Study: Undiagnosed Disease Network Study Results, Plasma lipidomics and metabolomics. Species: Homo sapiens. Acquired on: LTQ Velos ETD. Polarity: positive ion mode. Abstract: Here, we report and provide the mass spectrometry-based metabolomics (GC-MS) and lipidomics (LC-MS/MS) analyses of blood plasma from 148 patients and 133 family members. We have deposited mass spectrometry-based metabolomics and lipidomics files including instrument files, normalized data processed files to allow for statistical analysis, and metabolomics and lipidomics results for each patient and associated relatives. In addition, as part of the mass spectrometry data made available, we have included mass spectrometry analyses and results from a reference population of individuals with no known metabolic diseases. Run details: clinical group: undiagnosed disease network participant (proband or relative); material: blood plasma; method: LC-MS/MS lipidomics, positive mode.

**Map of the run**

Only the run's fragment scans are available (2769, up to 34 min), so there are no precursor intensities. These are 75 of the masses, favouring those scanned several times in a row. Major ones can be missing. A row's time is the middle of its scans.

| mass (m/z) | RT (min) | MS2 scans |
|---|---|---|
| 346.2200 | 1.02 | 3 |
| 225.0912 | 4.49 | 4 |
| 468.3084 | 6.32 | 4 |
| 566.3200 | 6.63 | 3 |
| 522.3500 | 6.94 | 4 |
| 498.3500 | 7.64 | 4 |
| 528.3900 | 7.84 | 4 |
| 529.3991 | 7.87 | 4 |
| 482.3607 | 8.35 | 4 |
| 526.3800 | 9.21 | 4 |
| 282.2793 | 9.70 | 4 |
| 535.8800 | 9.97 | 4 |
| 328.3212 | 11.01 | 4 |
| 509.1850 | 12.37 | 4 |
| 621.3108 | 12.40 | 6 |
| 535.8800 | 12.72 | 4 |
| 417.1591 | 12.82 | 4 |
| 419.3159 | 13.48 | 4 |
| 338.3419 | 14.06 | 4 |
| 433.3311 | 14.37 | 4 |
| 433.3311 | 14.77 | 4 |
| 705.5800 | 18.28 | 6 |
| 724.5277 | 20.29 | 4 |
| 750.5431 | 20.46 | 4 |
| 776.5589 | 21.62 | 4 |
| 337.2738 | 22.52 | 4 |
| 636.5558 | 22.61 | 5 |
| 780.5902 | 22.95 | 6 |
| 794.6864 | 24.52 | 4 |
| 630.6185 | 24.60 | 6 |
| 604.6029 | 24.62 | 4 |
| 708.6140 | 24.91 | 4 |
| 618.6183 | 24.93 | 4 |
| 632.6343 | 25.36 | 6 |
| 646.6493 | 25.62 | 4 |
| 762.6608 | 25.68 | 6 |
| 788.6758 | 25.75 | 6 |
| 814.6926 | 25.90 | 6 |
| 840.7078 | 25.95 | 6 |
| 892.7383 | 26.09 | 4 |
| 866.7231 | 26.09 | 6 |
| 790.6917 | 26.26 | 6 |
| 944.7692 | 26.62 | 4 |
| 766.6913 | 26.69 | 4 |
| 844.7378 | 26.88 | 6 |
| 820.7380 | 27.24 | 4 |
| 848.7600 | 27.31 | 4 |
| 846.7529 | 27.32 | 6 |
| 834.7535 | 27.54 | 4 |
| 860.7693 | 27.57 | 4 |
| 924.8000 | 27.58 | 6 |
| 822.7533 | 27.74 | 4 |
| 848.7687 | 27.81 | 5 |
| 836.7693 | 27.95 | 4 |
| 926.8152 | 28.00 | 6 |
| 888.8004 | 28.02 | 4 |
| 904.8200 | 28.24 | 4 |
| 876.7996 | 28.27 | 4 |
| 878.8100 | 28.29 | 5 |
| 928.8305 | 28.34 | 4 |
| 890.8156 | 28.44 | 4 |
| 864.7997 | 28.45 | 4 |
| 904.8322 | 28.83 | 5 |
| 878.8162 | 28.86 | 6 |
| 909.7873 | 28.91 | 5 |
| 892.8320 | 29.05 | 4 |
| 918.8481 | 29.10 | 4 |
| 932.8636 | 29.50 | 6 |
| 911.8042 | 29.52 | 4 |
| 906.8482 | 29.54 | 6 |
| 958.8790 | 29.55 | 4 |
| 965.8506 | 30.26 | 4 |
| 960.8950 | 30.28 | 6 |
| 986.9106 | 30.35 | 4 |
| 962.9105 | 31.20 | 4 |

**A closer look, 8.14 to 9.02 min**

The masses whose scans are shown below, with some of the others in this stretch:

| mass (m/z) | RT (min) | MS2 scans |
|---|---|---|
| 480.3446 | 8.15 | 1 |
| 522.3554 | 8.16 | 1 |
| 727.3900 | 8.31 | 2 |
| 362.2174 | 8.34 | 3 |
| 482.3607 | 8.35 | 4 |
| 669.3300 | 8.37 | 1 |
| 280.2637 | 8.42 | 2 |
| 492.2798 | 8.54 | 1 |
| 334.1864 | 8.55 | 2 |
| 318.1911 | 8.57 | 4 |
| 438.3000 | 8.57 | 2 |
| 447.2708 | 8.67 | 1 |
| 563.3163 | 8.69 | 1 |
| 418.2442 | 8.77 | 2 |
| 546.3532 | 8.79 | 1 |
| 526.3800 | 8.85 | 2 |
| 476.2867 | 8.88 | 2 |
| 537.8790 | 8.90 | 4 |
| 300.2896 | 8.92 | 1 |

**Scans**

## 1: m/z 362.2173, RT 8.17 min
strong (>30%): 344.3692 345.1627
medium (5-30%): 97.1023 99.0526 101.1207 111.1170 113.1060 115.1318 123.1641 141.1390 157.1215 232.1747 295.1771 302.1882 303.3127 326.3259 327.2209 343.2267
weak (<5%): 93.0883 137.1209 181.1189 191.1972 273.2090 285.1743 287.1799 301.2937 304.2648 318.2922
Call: Ion formula C17H32NO7+; adduct and structure open. This scan alone may not settle the call.

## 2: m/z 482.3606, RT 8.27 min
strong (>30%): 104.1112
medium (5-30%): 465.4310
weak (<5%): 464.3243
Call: Ion formula C24H53NO6P+; adduct and structure open. This scan alone may not settle the call.

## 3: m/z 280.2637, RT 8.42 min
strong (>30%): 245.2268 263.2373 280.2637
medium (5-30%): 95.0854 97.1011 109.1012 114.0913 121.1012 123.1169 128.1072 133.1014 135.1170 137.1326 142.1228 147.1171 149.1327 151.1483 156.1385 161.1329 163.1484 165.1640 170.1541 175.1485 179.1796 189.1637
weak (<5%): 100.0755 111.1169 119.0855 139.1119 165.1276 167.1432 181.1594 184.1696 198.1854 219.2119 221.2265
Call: Tentatively the lipid FA 18:2 amide (C18H33NO, [M+H]+).
Fragment ions: m/z 280.2637 C18H34NO+ (precursor); m/z 263.2373 C18H31O+ (loss of NH3); m/z 245.2268 C18H29+ (loss of H2O + NH3); m/z 221.2265 C16H29+ (loss of C2H5NO); m/z 198.1854 C12H24NO+ (loss of C6H10); m/z 184.1696 C11H22NO+ (loss of C7H12); m/z 179.1796 C13H23+; m/z 170.1541 C10H20NO+; m/z 167.1432 C11H19O+; m/z 165.1640 C12H21+; m/z 163.1484 C12H19+; m/z 156.1385 C9H18NO+; m/z 151.1483 C11H19+; m/z 149.1327 C11H17+; m/z 147.1171 C11H15+; m/z 142.1228 C8H16NO+; m/z 139.1119 C9H15O+; m/z 137.1326 C10H17+; m/z 135.1170 C10H15+; m/z 133.1014 C10H13+; m/z 128.1072 C7H14NO+; m/z 123.1169 C9H15+; m/z 121.1012 C9H13+; m/z 119.0855 C9H11+; m/z 114.0913 C6H12NO+; m/z 109.1012 C8H13+; m/z 100.0755 C5H10NO+; m/z 97.1011 C7H13+; m/z 95.0854 C7H11+

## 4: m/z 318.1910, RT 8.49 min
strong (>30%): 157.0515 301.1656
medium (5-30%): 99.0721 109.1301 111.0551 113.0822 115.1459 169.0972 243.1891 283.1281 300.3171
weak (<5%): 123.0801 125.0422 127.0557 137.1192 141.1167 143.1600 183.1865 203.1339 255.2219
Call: Ion formula C15H28NO6+; adduct and structure open. This scan alone may not settle the call.
Fragment ions: m/z 301.1656 C15H25O6+ (loss of NH3); m/z 157.0515 C10H7NO+•; m/z 123.0801 C8H11O+

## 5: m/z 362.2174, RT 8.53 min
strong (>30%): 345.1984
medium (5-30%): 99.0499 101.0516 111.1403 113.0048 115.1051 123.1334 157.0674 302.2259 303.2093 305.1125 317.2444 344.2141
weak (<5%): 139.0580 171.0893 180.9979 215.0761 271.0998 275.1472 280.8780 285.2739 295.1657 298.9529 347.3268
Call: Ion formula C17H32NO7+; adduct and structure open. This scan alone may not settle the call.

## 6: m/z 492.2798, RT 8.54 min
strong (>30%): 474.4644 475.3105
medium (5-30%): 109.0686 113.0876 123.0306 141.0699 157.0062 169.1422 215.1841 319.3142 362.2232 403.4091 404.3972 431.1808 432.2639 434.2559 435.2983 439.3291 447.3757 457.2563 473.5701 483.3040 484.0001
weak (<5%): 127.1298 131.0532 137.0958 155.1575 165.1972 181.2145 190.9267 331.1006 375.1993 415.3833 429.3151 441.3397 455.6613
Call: Ion formula C23H42NO10+; adduct and structure open. This scan alone may not settle the call.

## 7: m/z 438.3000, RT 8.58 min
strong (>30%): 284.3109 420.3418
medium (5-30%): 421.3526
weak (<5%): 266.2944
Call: Ion formula C21H45NO6P+; adduct and structure open. This scan alone may not settle the call. Some main peaks are unassigned, so the spectrum may be mixed.

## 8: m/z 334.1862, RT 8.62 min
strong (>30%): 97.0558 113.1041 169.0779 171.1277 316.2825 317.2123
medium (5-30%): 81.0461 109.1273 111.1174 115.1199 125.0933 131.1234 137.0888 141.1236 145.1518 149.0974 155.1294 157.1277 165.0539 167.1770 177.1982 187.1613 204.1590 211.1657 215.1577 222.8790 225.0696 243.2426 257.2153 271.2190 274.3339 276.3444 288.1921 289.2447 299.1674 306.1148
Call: Best ion formula, uncertain: C15H28NO7+. This scan alone may not settle the call.

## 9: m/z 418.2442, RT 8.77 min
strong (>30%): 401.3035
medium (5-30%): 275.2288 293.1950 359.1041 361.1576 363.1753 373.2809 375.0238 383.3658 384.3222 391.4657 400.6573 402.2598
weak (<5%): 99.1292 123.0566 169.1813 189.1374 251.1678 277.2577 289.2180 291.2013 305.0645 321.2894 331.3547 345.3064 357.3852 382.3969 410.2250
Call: Best ion formula, uncertain: C20H36NO8+. This scan alone may not settle the call. Some main peaks are unassigned, so the spectrum may be mixed.

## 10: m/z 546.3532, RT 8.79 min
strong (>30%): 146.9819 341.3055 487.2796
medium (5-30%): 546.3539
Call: Likely the lipid LPC 18:0 (C26H54NO7P, [M+Na]+).
Fragment ions: m/z 546.3539 C26H54NNaO7P+ (precursor); m/z 487.2796 C23H45NaO7P+ (loss of C3H9N); m/z 341.3055 C21H41O3+; m/z 146.9819 C2H5NaO4P+

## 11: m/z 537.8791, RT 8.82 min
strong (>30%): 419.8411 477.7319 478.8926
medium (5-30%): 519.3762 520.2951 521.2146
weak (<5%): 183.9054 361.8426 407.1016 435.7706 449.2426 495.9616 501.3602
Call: Likely inorganic or metal-containing ion. This scan alone may not settle the call.

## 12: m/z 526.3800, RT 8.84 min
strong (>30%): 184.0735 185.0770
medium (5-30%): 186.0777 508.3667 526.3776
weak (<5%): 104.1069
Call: Best ion formula, uncertain: C26H55NO7P+. The selected precursor is its M+2 isotope peak.

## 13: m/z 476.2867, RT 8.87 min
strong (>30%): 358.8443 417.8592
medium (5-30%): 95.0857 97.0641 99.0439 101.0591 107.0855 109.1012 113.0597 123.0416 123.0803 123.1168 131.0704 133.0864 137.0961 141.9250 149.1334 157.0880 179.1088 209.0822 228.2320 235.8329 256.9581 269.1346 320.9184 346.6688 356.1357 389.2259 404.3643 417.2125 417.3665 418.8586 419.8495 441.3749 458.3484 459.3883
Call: Fragments with one fitting formula: 137.0961 C9H13O+, 133.0864 C6H13O3+, 131.0704 C6H11O3+, 123.1168 C9H15+, 123.0803 C8H11O+, 113.0597 C6H9O2+, 109.1012 C8H13+, 107.0855 C8H11+, 99.0439 C5H7O2+, 95.0857 C7H11+. Often a marker: 133.0864 (polyethylene glycol unit); isomers are possible.

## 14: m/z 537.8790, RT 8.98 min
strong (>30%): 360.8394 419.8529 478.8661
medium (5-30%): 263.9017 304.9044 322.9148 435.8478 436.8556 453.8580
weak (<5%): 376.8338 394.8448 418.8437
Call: Likely inorganic or metal-containing ion.

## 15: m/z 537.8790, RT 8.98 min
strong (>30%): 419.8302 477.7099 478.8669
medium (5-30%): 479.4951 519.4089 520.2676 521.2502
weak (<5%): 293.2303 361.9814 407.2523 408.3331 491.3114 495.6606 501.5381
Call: Likely inorganic or metal-containing ion. This scan alone may not settle the call.

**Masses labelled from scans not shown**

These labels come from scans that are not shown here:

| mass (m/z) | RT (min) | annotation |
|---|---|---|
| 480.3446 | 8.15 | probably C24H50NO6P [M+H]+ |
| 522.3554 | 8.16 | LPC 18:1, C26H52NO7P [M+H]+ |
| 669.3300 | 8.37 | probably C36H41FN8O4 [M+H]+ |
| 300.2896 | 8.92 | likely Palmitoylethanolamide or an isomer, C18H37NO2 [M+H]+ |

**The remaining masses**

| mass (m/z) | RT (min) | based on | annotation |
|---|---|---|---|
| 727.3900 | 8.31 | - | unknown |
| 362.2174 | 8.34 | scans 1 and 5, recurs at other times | probably C17H32NO7+ (perhaps background, or a peak's tail) |
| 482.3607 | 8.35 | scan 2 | probably C24H53NO6P+ |
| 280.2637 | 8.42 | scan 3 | tentatively FA 18:2 amide, C18H33NO [M+H]+ |
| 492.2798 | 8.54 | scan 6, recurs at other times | probably C23H42NO10+ (perhaps background, or a peak's tail) |
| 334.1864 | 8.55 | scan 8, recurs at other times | tentatively C15H28NO7+ (perhaps background, or a peak's tail) |
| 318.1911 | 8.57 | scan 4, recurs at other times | probably C15H28NO6+ (perhaps background, or a peak's tail) |
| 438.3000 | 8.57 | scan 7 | probably C21H45NO6P+ (the spectrum may be mixed) |
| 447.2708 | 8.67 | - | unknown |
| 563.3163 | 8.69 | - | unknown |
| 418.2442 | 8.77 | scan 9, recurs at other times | tentatively C20H36NO8+ (the spectrum may be mixed) (perhaps background, or a peak's tail) |
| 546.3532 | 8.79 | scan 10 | likely LPC 18:0, C26H54NO7P [M+Na]+ |
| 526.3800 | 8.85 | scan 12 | perhaps an isotope peak of C26H55NO7P+ |
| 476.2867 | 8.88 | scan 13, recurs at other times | unknown (perhaps background, or a peak's tail) |
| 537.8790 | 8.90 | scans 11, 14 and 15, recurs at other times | probably an inorganic or metal-containing ion (perhaps background, or a peak's tail) |